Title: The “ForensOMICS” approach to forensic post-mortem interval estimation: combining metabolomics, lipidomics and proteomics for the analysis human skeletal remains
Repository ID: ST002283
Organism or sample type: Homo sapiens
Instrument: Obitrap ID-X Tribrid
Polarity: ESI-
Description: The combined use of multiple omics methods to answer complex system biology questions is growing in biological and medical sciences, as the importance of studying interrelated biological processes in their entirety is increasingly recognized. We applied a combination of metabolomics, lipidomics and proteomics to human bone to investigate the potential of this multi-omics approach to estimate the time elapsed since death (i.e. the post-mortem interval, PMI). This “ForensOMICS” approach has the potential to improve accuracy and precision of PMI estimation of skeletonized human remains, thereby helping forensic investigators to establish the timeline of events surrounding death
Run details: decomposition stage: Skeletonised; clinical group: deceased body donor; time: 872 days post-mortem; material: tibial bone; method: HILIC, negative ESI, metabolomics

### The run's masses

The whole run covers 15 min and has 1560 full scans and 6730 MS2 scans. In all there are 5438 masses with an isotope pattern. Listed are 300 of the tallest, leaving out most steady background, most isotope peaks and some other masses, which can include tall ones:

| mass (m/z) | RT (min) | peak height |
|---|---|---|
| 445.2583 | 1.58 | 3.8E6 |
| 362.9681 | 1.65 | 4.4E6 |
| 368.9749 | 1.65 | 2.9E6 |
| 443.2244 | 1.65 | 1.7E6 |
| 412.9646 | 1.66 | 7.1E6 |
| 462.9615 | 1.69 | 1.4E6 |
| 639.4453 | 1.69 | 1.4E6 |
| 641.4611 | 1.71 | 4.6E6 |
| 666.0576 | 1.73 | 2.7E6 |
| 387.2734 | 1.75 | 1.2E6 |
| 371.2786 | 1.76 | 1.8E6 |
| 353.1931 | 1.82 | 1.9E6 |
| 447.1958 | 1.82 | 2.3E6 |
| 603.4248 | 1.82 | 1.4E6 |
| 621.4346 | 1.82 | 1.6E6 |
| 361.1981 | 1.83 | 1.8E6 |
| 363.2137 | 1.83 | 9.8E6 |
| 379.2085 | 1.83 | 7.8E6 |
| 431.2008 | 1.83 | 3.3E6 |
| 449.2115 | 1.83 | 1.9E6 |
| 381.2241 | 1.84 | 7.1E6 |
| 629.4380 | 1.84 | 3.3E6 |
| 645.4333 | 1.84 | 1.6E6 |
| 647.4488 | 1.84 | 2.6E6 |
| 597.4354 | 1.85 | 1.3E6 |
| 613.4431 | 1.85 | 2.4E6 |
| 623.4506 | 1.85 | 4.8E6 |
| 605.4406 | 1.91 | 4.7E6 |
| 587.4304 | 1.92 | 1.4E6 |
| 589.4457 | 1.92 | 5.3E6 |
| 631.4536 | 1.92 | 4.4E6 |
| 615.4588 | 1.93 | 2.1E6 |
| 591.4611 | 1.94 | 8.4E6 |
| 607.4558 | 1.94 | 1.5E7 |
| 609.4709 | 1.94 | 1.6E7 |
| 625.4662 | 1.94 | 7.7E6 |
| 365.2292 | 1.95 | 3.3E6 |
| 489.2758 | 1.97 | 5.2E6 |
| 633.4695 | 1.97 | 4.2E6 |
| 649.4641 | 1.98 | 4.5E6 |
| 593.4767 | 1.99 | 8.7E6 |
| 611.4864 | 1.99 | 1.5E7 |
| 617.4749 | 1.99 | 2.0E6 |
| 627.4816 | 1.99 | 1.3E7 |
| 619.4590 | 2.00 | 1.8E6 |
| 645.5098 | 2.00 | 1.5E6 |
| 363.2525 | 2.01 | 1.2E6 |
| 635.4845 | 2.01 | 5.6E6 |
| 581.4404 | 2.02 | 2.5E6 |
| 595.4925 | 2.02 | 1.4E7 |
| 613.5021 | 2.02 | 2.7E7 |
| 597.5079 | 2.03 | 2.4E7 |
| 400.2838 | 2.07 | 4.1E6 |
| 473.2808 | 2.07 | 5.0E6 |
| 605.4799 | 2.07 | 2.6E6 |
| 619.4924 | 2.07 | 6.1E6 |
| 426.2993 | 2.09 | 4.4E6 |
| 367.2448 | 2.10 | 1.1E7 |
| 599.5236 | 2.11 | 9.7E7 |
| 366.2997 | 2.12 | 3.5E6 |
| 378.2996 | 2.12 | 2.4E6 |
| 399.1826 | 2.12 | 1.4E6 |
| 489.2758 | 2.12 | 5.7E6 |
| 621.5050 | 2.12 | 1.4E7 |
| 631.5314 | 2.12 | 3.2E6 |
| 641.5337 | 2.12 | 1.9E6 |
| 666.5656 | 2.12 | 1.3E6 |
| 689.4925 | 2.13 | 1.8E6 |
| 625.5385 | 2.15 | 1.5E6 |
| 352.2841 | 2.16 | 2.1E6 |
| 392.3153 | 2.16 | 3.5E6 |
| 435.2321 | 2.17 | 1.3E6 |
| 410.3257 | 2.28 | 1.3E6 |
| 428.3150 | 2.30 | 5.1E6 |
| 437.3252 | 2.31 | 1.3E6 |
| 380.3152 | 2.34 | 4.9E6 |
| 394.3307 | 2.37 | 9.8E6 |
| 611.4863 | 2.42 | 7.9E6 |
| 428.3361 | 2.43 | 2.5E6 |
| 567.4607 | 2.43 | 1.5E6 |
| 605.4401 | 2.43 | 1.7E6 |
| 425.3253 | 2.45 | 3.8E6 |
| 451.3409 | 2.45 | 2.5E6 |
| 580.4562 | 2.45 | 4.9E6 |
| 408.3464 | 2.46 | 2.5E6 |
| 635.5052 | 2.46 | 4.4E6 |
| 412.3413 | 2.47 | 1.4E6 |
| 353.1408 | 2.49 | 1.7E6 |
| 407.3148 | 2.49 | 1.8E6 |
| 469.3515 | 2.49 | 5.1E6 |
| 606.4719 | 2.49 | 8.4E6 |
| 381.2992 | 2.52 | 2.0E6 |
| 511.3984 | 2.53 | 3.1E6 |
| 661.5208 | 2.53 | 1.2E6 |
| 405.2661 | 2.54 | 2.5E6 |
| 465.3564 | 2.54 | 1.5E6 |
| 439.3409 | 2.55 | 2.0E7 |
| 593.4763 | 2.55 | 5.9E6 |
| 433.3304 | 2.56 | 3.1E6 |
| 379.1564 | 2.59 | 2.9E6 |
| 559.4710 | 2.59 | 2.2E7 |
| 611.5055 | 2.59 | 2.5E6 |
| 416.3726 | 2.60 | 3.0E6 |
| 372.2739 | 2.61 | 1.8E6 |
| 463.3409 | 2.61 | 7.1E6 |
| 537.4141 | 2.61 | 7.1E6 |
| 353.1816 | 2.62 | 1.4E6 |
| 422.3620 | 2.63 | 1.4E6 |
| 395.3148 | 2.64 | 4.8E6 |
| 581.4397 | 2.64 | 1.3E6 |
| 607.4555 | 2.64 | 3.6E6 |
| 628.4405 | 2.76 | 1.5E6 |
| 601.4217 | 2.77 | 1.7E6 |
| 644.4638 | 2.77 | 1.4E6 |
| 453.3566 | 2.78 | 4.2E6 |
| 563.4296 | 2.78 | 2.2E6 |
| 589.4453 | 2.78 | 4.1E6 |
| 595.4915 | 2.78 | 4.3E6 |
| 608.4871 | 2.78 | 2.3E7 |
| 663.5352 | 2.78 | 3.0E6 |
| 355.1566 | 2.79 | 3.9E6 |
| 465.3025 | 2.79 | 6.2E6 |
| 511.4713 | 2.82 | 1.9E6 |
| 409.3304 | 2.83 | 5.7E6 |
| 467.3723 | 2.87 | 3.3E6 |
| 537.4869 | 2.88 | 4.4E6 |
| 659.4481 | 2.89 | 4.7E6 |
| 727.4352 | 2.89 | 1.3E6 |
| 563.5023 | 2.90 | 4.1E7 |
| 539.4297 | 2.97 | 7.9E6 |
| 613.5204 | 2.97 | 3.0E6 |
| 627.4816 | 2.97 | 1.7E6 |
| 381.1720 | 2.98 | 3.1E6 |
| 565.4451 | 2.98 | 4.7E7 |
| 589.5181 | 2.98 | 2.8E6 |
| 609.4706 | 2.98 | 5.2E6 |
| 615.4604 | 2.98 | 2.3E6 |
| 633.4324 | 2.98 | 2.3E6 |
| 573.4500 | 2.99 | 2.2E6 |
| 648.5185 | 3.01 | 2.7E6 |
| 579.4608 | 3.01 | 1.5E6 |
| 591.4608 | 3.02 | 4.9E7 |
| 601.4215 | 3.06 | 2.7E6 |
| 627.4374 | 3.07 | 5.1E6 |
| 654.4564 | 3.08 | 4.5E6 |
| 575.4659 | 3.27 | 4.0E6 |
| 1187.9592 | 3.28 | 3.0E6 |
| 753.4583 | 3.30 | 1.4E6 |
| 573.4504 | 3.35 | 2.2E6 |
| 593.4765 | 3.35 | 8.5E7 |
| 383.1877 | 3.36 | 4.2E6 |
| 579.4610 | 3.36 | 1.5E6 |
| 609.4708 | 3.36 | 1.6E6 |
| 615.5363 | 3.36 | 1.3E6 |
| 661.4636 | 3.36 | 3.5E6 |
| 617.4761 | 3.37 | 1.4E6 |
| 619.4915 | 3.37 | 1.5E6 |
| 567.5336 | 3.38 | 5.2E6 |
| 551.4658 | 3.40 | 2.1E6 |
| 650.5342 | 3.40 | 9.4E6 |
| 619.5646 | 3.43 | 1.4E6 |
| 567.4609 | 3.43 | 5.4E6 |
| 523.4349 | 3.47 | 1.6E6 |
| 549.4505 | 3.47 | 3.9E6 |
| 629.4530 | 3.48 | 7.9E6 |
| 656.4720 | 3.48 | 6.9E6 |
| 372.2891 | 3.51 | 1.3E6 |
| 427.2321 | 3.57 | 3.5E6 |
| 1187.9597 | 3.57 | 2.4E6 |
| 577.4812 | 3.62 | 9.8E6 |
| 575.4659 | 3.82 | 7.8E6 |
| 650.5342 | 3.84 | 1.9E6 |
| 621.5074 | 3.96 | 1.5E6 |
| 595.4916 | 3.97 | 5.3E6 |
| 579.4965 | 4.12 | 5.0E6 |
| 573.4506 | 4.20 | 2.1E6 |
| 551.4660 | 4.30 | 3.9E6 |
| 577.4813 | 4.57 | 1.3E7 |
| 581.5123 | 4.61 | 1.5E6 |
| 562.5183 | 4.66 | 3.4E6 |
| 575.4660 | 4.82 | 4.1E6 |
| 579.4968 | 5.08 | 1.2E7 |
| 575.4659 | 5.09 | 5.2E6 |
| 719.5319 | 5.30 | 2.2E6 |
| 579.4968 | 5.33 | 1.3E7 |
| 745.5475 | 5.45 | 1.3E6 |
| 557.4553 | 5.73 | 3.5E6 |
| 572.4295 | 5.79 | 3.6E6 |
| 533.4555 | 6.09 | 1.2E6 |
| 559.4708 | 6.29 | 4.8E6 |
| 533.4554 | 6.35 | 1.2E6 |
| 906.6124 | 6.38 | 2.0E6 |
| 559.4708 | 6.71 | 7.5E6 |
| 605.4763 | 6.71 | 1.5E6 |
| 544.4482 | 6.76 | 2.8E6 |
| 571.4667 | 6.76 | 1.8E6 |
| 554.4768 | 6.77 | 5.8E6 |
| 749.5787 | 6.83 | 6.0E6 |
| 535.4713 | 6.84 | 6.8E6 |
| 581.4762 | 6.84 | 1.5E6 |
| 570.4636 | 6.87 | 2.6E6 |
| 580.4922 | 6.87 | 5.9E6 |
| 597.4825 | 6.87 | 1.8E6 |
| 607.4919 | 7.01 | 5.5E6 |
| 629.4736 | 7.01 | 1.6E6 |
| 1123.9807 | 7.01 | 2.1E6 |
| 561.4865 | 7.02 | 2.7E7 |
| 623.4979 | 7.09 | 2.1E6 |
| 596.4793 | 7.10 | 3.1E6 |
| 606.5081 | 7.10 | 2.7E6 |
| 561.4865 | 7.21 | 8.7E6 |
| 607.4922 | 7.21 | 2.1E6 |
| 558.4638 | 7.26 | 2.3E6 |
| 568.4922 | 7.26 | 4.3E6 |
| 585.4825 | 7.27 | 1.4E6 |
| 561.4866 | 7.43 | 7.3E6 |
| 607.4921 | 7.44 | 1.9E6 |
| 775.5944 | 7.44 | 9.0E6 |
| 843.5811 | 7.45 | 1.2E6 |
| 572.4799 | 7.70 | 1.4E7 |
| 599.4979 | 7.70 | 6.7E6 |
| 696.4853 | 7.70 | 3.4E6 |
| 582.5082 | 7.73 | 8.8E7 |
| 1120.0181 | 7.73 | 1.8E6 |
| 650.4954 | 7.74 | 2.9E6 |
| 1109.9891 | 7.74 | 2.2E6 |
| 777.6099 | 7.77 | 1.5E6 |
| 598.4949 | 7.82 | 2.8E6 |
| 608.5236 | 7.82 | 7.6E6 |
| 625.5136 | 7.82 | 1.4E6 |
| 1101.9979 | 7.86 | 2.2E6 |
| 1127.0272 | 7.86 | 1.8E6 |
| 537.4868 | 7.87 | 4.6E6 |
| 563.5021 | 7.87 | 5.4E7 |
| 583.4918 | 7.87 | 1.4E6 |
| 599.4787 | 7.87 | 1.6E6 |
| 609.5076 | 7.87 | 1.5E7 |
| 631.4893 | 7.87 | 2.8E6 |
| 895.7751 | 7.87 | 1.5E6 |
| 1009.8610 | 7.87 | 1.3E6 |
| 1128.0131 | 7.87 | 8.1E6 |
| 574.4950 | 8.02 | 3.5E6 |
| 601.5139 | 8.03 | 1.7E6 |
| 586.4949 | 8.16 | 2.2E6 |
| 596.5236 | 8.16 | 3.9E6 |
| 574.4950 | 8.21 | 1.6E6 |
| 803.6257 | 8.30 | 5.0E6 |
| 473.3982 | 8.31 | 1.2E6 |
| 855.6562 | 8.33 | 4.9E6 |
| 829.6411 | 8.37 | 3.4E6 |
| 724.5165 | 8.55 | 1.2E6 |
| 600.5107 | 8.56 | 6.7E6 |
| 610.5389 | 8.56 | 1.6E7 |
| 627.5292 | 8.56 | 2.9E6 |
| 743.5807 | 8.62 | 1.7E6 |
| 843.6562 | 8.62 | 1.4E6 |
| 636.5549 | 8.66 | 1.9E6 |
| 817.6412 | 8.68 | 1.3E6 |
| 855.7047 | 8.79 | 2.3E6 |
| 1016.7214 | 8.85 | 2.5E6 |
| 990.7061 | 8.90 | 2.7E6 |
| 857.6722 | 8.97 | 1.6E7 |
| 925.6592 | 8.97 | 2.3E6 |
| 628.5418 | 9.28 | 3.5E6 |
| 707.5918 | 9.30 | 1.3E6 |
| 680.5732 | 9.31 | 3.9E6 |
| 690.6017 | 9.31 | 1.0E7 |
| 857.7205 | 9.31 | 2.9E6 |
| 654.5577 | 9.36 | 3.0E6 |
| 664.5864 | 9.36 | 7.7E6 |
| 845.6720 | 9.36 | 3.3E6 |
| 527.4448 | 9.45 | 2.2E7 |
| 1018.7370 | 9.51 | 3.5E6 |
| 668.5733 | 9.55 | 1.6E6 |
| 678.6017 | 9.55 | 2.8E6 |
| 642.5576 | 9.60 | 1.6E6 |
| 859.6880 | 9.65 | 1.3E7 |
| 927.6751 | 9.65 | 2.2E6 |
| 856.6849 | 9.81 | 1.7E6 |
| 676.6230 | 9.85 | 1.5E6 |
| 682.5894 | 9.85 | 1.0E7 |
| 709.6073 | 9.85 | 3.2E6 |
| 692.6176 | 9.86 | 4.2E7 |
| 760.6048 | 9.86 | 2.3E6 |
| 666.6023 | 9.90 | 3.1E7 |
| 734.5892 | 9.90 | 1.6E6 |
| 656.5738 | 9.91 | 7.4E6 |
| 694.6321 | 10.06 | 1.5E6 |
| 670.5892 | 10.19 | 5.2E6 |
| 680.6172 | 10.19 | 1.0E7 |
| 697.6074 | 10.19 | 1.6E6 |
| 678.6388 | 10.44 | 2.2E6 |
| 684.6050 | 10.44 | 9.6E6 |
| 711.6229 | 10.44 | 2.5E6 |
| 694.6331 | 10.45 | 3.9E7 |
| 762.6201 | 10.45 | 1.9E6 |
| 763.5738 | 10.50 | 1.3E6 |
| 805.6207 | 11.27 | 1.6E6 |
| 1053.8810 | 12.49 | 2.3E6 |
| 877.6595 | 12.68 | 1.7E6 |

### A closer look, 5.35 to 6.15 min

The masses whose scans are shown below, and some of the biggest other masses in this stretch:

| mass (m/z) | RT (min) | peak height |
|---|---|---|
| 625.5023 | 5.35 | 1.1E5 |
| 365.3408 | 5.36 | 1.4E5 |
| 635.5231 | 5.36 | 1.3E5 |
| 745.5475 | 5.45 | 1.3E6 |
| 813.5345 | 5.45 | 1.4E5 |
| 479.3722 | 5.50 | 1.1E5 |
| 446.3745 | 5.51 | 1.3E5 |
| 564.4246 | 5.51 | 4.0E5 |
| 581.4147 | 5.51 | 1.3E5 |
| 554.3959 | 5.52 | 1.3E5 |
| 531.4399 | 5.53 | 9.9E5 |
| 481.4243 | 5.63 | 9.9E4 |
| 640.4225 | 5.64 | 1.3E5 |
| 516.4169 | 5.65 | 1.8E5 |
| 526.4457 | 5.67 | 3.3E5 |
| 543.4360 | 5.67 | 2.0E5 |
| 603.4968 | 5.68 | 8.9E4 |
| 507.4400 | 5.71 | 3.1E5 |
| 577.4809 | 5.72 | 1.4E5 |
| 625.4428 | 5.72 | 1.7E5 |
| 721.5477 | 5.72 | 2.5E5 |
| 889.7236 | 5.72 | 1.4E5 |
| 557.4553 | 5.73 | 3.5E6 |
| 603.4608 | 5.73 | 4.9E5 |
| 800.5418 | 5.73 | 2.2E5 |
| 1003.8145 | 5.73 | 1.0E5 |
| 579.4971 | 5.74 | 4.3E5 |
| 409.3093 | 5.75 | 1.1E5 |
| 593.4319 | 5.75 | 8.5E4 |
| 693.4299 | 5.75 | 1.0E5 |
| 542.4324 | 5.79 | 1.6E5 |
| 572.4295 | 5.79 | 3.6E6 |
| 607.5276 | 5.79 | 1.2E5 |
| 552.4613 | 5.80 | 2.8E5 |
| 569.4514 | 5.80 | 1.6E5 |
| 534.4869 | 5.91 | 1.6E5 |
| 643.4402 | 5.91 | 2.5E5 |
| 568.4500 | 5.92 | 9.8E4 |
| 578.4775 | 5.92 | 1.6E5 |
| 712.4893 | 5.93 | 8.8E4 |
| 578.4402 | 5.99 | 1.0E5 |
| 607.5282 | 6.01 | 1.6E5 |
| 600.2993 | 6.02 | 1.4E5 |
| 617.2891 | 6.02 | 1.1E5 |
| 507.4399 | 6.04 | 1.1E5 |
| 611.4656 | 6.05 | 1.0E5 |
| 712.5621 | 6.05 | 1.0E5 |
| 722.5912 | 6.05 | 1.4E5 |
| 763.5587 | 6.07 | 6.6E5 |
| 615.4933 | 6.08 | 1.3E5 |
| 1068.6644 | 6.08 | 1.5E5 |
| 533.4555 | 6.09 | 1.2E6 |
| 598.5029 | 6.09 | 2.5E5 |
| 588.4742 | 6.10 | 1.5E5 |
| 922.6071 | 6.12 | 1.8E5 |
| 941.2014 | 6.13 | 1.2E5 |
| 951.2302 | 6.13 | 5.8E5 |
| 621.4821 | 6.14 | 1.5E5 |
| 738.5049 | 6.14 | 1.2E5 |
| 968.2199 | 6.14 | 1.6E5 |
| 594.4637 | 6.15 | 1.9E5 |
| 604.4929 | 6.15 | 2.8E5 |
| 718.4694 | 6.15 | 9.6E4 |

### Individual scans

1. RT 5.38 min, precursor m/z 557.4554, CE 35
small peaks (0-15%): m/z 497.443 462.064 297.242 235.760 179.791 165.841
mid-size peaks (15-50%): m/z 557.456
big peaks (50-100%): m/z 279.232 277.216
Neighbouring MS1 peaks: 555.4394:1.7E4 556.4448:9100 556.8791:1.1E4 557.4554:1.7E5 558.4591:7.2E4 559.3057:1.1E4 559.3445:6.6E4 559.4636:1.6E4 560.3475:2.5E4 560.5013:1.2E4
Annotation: Ion formula C36H61O4-; adduct and structure open. Estimated probability 0.99.
Peak formulas, by exact mass: 277.216 C18H29O2-; 279.232 C18H31O2-; 297.242 C18H33O3-; 557.456 precursor

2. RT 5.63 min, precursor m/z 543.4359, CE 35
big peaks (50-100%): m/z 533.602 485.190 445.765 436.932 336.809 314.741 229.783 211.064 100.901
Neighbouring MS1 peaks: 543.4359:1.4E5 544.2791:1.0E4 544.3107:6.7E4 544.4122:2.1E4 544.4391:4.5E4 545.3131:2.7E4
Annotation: Tentative composition C35H59O4-. This ion alone may not settle the call. Much of the strong signal is not assigned to this ion.

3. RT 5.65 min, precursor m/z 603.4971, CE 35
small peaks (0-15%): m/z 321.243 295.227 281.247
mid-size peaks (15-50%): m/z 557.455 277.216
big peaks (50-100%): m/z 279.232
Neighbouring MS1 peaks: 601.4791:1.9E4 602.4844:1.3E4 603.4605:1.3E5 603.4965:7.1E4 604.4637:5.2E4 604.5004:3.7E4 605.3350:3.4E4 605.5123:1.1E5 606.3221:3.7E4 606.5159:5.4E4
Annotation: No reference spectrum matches. Formula candidates: C38H67O5- 0.74. Assuming C38H67O5-: assigned product ions: 557.455 C36H61O4-, 295.227 C18H31O3-, 281.247 C18H33O2-, 279.232 C18H31O2-, 277.216 C18H29O2-. Mass differences fit C2H6O to 557.455. The spectrum may be mixed.

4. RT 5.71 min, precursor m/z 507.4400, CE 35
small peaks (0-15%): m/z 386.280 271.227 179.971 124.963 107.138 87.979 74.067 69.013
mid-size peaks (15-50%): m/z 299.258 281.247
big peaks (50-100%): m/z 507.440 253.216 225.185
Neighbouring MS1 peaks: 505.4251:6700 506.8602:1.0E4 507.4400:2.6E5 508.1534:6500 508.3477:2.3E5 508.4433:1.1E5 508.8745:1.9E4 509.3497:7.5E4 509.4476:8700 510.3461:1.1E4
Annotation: Ion formula C32H59O4-; adduct and structure open. Estimated probability 1.00.
Peak formulas, by exact mass: 225.185 C14H25O2-; 253.216 C16H29O2-; 271.227 C16H31O3-; 281.247 C18H33O2-; 299.258 C18H35O3-; 507.440 precursor

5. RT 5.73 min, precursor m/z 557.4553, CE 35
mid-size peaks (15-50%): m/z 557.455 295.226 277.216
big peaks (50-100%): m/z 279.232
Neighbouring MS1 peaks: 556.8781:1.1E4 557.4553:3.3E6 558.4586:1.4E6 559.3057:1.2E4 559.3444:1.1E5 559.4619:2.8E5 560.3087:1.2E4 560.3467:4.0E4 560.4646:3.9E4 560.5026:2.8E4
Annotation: Ion formula C36H61O4-; adduct and structure open. Estimated probability 1.00.
Peak formulas, by exact mass: 277.216 C18H29O2-; 279.232 C18H31O2-; 295.226 C18H31O3-; 557.455 precursor

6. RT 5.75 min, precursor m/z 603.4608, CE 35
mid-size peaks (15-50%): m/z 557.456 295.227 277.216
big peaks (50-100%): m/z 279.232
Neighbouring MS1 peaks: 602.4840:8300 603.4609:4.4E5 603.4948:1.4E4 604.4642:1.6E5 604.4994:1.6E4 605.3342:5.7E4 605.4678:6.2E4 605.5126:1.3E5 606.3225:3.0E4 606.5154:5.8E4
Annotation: This mass peaks at the same time as that of scan 1, and the two masses fit one molecule, C36H62O4, as [M-H]- there and [M+HCOO]- here. So this ion is probably C37H63O6-.
Peak formulas, by exact mass: 277.216 C18H29O2-; 279.232 C18H31O2-; 295.227 C18H31O3-; 557.456 C36H61O4- loss of CH2O2

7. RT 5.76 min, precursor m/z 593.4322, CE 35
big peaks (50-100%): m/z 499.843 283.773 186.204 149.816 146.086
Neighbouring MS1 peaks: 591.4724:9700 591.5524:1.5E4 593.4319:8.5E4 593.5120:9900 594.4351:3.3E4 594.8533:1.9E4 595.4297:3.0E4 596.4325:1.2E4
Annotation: This mass peaks at the same time as that of scan 1, and the two masses fit one molecule, C36H62O4, as [M-H]- there and [M+Cl]- here. The ion is then C36H62ClO4-.

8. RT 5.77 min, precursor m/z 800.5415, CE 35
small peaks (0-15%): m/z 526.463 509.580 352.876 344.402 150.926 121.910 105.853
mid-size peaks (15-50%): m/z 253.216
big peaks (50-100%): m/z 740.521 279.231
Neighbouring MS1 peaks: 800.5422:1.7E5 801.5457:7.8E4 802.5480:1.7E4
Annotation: Level 3: PC 16:1_18:2 | C42H78NO8P | [M+HCOO]-.
Peak formulas, by exact mass: 253.216 C16H29O2-; 279.231 C18H31O2-; 526.463 C35H60NO2-; 740.521 C41H75NO8P- loss of C2H4O2

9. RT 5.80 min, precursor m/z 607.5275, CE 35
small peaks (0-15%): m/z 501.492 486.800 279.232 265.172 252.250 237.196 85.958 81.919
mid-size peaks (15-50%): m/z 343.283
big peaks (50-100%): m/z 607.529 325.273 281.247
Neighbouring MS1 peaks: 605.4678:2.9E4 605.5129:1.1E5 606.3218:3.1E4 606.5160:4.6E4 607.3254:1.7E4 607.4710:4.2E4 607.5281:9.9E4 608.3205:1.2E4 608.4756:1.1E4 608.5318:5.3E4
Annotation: Tentative composition C38H71O5-. Estimated probability 0.71.
Peak formulas, by exact mass: 279.232 C18H31O2-; 281.247 C18H33O2-; 325.273 C20H37O3-; 343.283 C20H39O4-; 501.492 C31H65O4- loss of C7H6O; 607.529 precursor

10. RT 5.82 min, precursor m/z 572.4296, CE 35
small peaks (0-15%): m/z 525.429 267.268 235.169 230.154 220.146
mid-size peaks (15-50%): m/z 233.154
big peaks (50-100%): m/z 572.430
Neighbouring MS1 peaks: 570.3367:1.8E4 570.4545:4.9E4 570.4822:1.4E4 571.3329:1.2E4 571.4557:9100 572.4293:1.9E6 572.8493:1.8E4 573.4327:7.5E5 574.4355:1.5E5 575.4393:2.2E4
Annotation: Tentative composition C35H58NO5-. Estimated probability 0.52.
Peak formulas, by exact mass: 233.154 C15H21O2-; 235.169 C15H23O2-; 267.268 C18H35O-; 572.430 precursor

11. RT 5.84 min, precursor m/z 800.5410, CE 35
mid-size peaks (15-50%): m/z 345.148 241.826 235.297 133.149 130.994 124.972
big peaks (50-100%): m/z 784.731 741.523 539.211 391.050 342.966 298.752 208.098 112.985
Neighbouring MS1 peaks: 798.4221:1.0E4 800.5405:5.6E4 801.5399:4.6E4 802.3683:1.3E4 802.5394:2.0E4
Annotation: Ion formula C43H79NO10P-; adduct and structure open. This scan alone may not settle the call. Much of the strong signal is not assigned to this ion.

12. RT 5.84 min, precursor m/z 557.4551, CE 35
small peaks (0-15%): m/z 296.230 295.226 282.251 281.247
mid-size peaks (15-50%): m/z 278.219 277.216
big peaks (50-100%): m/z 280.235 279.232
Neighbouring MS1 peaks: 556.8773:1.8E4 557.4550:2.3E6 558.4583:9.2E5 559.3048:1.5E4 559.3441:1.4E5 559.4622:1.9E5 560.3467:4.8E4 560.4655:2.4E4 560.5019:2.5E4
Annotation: Ion formula C36H61O4-; adduct and structure open. Estimated probability 1.00. Likely class: Fatty Acyls.
Peak formulas, by exact mass: 277.216 C18H29O2-; 279.232 C18H31O2-; 281.247 C18H33O2-; 295.226 C18H31O3-

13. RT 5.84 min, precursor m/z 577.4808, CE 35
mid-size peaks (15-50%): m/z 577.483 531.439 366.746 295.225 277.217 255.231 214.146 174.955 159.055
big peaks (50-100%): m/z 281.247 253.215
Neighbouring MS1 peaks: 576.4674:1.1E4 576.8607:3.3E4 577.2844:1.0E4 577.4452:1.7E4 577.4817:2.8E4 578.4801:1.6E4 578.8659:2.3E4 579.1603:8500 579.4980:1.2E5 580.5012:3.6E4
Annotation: Tentative composition C36H65O5-. Estimated probability 0.74. The spectrum may be mixed.
Peak formulas, by exact mass: 253.215 C16H29O2-; 255.231 C16H31O2-; 277.217 C18H29O2-; 281.247 C18H33O2-; 295.225 C18H31O3-; 531.439 C34H59O4- loss of C2H6O; 577.483 precursor

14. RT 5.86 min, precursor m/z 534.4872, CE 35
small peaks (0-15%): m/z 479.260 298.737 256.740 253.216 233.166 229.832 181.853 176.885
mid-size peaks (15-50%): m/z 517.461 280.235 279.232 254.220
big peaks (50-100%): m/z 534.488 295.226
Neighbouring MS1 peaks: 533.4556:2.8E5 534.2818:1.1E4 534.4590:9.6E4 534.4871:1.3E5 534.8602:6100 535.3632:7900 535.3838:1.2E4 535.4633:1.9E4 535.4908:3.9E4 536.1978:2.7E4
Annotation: Tentative composition C34H64NO3-. This scan alone may not settle the call. Estimated probability 0.88.
Peak formulas, by exact mass: 253.216 C16H29O2-; 279.232 C18H31O2-; 295.226 C18H31O3-; 517.461 C34H61O3- loss of NH3; 534.488 precursor

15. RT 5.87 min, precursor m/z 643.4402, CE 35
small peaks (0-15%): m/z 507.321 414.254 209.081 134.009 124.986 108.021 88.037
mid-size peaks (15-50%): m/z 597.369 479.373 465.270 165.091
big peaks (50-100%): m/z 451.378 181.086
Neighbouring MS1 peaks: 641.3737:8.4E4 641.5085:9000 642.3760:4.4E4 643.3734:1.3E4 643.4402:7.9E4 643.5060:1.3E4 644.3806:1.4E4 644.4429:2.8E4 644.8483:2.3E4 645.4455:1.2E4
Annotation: Tentative composition C35H63O10-. Estimated probability 0.61.
Peak formulas, by exact mass: 165.091 C10H13O2-; 181.086 C10H13O3-; 209.081 C11H13O4-; 451.378 C28H51O4- loss of C7H12O6; 465.270 C22H41O10- loss of C13H22; 479.373 C29H51O5- loss of C6H12O5

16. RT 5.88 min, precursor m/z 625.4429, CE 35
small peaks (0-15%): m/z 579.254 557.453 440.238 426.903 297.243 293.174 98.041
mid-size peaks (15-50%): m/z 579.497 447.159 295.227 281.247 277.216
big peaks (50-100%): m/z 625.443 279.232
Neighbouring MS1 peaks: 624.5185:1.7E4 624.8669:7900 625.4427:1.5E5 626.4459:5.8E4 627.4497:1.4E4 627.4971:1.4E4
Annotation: This mass peaks at the same time as that of scan 1, and the two masses fit one molecule, C36H62O4, as [M-H]- there and [M-H+HCOONa]- here. That would make the ion C37H62NaO6-.
Peak formulas, by exact mass: 297.243 C18H33O3-; 625.443 precursor

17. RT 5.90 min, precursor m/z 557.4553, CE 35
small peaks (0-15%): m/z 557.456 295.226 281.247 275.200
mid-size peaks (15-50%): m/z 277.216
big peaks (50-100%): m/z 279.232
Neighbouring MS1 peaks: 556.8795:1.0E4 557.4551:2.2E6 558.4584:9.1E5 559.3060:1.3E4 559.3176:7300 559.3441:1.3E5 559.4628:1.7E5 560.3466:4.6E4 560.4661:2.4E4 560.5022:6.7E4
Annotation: Ion formula C36H61O4-; adduct and structure open. Estimated probability 1.00.
Peak formulas, by exact mass: 277.216 C18H29O2-; 279.232 C18H31O2-; 281.247 C18H33O2-; 557.456 precursor

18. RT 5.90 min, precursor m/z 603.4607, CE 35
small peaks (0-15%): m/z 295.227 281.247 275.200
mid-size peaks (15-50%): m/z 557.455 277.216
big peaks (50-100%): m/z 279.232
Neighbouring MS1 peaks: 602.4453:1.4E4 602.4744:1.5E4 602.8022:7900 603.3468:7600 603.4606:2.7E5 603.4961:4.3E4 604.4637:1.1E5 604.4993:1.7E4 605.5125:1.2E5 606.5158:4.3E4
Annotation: This mass peaks at the same time as that of scan 1, and the two masses fit one molecule, C36H62O4, as [M-H]- there and [M+HCOO]- here. That would make the ion C37H63O6-.
Peak formulas, by exact mass: 277.216 C18H29O2-; 279.232 C18H31O2-; 281.247 C18H33O2-; 557.455 C36H61O4- loss of CH2O2

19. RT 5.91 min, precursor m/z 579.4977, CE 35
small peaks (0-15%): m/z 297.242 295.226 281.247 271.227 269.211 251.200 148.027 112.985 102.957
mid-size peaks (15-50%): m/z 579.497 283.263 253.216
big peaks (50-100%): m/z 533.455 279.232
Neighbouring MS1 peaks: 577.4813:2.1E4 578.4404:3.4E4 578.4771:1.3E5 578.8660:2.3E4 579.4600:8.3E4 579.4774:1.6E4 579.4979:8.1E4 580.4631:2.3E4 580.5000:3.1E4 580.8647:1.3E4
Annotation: C36H67O5-; most likely C36H68O5 as [M-H]-. No structure assigned. Estimated probability 0.94.
Peak formulas, by exact mass: 251.200 C16H27O2-; 253.216 C16H29O2-; 269.211 C16H29O3-; 271.227 C16H31O3-; 279.232 C18H31O2-; 281.247 C18H33O2-; 283.263 C18H35O2-; 295.226 C18H31O3-; 297.242 C18H33O3-; 533.455 C34H61O4- loss of C2H6O; 579.497 precursor
Possible structures for C36H68O5 [M-H]- (probability): 12-[(Z,12R)-12-hydroxyoctadec-9-enoyl]oxyoctadecanoic acid, CCCCCCC(O)CC=CCCCCCCCC(=O)OC(CCCCCC)CCCCCCCCCCC(=O)O, p=10%; [(Z,12R)-12-hydroxyoctadec-9-enoyl] 12-hydroxyoctadecanoate, CCCCCCC(O)CC=CCCCCCCCC(=O)OC(=O)CCCCCCCCCCC(O)CCCCCC, p=3%; none of these, p=87%

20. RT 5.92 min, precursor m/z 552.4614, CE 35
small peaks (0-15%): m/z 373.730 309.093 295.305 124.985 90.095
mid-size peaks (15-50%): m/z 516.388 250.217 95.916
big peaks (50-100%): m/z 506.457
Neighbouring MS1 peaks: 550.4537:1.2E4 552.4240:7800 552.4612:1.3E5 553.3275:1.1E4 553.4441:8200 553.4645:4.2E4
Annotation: Tentative composition C33H62NO5-. Estimated probability 0.81.
Peak formulas, by exact mass: 250.217 C16H28NO-; 506.457 C32H60NO3- loss of CH2O2

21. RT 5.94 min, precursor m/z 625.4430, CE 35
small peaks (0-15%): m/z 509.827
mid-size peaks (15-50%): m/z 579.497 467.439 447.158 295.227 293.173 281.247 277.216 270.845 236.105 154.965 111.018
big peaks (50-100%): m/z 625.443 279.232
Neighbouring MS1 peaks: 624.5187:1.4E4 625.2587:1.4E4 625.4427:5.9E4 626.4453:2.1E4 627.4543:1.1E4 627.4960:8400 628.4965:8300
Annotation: This mass peaks at the same time as that of scan 1, and the two masses fit one molecule, C36H62O4, as [M-H]- there and [M-H+HCOONa]- here. Tentatively FAHFA 36:4, CCC=CCC=CCC=CCCCCCCCC(=O)OC(C=CCCCCCCCC)CCCCCCC(=O)O or a related isomer (C36H62O4, [M-H+HCOONa]-). This ion alone may not settle the call. Estimated probability 0.58.

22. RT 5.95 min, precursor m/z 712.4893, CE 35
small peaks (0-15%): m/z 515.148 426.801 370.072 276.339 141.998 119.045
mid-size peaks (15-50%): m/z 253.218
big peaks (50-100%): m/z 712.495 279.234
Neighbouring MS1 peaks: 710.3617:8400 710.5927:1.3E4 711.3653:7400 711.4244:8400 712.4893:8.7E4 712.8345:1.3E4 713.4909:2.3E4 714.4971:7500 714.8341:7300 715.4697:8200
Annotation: Likely the lipid PE 34:3 (C39H72NO8P, [M-H]-). Estimated probability 0.75.
Peak formulas, by exact mass: 253.218 C16H29O2-; 279.234 C18H31O2-; 712.495 precursor

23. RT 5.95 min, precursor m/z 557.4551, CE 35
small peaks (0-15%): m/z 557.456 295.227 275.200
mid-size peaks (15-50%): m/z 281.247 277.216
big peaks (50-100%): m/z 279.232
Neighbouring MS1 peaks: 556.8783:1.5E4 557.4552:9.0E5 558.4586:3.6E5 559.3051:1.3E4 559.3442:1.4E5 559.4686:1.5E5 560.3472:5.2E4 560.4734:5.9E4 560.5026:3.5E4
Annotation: Elutes with scan 21, and the two masses fit one molecule, C36H62O4, as [M-H+HCOONa]- there and [M-H]- here. So this ion is probably C36H61O4-.
Peak formulas, by exact mass: 275.200 C18H27O2-; 277.216 C18H29O2-; 279.232 C18H31O2-; 281.247 C18H33O2-; 557.456 precursor

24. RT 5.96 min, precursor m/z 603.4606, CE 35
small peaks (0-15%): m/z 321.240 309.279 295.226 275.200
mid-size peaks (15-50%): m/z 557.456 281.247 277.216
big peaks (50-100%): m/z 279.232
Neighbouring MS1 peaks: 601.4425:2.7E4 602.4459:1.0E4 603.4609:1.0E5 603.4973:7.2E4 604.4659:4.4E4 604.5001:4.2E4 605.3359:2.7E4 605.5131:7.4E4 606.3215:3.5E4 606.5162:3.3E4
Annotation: Elutes with scan 21, and together they fit one molecule, C36H62O4, as [M-H+HCOONa]- there and [M+HCOO]- here. That would make the ion C37H63O6-.
Peak formulas, by exact mass: 275.200 C18H27O2-; 277.216 C18H29O2-; 279.232 C18H31O2-; 281.247 C18H33O2-; 557.456 C36H61O4- loss of CH2O2

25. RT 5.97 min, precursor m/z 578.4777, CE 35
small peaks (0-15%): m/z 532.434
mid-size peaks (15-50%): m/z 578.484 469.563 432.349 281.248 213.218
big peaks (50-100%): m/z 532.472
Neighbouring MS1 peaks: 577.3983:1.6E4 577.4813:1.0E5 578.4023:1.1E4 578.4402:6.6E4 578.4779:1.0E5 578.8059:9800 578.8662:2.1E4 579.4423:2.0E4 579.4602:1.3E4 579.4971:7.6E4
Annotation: Tentative composition C35H64NO5-. Estimated probability 0.73. The spectrum may be mixed.
Peak formulas, by exact mass: 281.248 C18H33O2-; 432.349 C27H46NO3- loss of C8H18O2; 532.434 C33H58NO4- loss of C2H6O; 532.472 C34H62NO3- loss of CH2O2; 578.484 precursor

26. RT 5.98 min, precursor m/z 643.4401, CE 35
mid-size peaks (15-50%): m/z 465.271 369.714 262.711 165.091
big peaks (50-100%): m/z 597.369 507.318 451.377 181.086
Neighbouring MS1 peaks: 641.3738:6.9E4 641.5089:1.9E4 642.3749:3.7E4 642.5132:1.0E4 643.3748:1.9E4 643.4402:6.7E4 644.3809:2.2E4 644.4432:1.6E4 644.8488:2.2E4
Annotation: Tentative composition C35H63O10-. Estimated probability 0.61.
Peak formulas, by exact mass: 165.091 C10H13O2-; 181.086 C10H13O3-; 451.377 C28H51O4- loss of C7H12O6; 465.271 C22H41O10- loss of C13H22; 507.318 C25H47O10- loss of C10H16

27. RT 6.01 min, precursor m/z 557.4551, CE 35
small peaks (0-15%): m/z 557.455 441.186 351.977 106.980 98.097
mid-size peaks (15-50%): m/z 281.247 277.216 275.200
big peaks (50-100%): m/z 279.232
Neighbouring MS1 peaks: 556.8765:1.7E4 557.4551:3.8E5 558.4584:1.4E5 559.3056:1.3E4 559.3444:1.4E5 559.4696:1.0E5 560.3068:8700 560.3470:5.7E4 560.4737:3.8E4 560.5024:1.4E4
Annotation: Elutes with scan 21, and together they fit one molecule, C36H62O4, as [M-H+HCOONa]- there and [M-H]- here. So this ion is probably C36H61O4-.
Peak formulas, by exact mass: 275.200 C18H27O2-; 277.216 C18H29O2-; 279.232 C18H31O2-; 281.247 C18H33O2-; 557.455 precursor

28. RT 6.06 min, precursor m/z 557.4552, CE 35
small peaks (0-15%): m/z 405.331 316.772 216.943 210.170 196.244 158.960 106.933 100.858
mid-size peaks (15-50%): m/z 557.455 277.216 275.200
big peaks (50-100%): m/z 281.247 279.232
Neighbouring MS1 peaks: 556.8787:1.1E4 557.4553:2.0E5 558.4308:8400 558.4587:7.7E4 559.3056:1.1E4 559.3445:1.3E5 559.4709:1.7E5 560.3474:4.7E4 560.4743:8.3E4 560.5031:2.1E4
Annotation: Elutes with scan 21, and the two masses fit one molecule, C36H62O4, as [M-H+HCOONa]- there and [M-H]- here. That would make the ion C36H61O4-.
Peak formulas, by exact mass: 275.200 C18H27O2-; 277.216 C18H29O2-; 279.232 C18H31O2-; 281.247 C18H33O2-; 557.455 precursor

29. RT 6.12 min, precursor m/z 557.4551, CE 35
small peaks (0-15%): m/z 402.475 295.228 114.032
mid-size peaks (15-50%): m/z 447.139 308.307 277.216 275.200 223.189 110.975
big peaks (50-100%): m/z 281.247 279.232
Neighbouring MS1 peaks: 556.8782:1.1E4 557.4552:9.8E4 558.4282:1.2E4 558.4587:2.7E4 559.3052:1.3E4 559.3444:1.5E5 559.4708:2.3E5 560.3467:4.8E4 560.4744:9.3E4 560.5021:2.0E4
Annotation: Appears at about the same time as scan 21, and together they fit one molecule, C36H62O4, as [M-H+HCOONa]- there and [M-H]- here. So this ion is probably C36H61O4-.
Peak formulas, by exact mass: 275.200 C18H27O2-; 277.216 C18H29O2-; 279.232 C18H31O2-; 281.247 C18H33O2-; 295.228 C18H31O3-

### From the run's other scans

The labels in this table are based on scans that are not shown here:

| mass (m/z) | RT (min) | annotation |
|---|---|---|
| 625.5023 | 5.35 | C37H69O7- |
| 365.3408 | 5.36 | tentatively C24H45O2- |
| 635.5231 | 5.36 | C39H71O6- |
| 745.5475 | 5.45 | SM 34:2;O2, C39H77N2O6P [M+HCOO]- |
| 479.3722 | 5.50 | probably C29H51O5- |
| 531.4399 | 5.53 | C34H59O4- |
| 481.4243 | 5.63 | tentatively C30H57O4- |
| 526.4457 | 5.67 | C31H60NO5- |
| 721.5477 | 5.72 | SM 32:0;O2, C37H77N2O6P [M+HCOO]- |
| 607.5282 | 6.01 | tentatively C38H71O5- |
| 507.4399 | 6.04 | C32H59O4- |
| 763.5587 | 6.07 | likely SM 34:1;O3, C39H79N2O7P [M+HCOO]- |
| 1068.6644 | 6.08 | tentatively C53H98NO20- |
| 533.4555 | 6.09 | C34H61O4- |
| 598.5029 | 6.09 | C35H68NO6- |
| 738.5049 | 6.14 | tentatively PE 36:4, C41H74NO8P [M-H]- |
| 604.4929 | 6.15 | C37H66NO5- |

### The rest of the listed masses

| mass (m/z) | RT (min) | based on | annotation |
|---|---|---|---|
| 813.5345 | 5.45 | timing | probably [M+HCOO+HCOONa]- of the molecule that gives 745.5475 (SM 34:2;O2) |
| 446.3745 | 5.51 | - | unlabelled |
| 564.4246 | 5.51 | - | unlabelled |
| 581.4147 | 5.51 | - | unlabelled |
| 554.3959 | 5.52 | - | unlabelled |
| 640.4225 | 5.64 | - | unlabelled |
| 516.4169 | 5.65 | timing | probably [M+Cl]- of the molecule that gives 526.4457 (C30H59NO3) |
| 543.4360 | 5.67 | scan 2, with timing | tentatively C35H59O4- (the spectrum may be mixed), though it may just be [M+NO3]- of the molecule that gives 526.4457 (C30H59NO3) |
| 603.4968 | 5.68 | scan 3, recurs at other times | unlabelled (perhaps background, or a peak's tail) |
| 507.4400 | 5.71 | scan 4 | C32H59O4- |
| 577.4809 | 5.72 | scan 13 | tentatively C36H65O5- (the spectrum may be mixed) |
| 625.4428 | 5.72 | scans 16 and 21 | tentatively FAHFA 36:4 or an isomer, C36H62O4 [M-H+HCOONa]- |
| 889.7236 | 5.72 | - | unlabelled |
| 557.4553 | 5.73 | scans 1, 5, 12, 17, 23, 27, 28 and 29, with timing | probably [M-H]- of the molecule that gives 625.4428 (tentatively FAHFA 36:4 or an isomer) |
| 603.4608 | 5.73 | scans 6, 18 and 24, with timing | probably [M+HCOO]- of the molecule that gives 625.4428 (tentatively FAHFA 36:4 or an isomer) |
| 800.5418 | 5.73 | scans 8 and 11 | PC 16:1_18:2, C42H78NO8P [M+HCOO]- |
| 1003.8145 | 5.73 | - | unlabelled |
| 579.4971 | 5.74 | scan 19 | probably C36H68O5 [M-H]- |
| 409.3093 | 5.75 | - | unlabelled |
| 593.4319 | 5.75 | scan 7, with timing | probably [M+Cl]- of the molecule that gives 625.4428 (tentatively FAHFA 36:4 or an isomer) |
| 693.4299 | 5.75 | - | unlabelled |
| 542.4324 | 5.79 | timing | probably [M+Cl]- of the molecule that gives 552.4613 (tentatively C32H61NO3) |
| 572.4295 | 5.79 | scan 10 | tentatively C35H58NO5- |
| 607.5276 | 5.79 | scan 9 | tentatively C38H71O5- |
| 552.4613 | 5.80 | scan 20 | tentatively C33H62NO5-, which with 542.4324 and 569.4514 fits [M+HCOO]- of C32H61NO3 |
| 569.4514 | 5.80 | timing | probably [M+NO3]- of the molecule that gives 552.4613 (tentatively C32H61NO3) |
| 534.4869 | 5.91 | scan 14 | tentatively C34H64NO3- |
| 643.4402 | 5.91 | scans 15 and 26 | tentatively C35H63O10- |
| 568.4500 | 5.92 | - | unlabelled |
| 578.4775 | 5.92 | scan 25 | tentatively C35H64NO5- (the spectrum may be mixed) |
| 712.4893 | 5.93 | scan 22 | likely PE 34:3, C39H72NO8P [M-H]- |
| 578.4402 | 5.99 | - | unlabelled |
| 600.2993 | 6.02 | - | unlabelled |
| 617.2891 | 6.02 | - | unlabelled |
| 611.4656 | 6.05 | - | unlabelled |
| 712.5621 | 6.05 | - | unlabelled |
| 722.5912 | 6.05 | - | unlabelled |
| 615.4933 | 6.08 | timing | probably [M+NO3]- of the molecule that gives 598.5029 (C34H67NO4) |
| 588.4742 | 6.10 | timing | probably [M+Cl]- of the molecule that gives 598.5029 (C34H67NO4) |
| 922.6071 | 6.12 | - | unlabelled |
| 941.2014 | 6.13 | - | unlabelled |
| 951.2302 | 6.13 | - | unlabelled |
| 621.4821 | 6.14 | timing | probably [M+NO3]- of the molecule that gives 604.4929 (C36H65NO3) |
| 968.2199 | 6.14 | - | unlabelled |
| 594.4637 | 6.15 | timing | probably [M+Cl]- of the molecule that gives 604.4929 (C36H65NO3) |
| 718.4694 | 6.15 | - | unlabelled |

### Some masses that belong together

- At 5.45 min, 2 masses probably come from one molecule, SM 34:2;O2 (C39H77N2O6P): 745.5475 [M+HCOO]- and 813.5345 [M+HCOO+HCOONa]-.
- At 5.67 min, 2 masses probably come from one molecule, C30H59NO3: 526.4457 [M+HCOO]- and 516.4169 [M+Cl]-.
- At 5.72 min, 4 masses probably come from one molecule, tentatively FAHFA 36:4 or an isomer (C36H62O4): 625.4428 [M-H+HCOONa]-, 557.4553 [M-H]-, 603.4608 [M+HCOO]- and 593.4319 [M+Cl]-.
- At 5.80 min, 3 masses probably come from one molecule, C32H61NO3: 552.4613 [M+HCOO]-, 542.4324 [M+Cl]- and 569.4514 [M+NO3]-.
- At 6.09 min, 3 masses probably come from one molecule, C34H67NO4: 598.5029 [M+HCOO]-, 588.4742 [M+Cl]- and 615.4933 [M+NO3]-.
- At 6.15 min, 3 masses probably come from one molecule, C36H65NO3: 604.4929 [M+HCOO]-, 594.4637 [M+Cl]- and 621.4821 [M+NO3]-.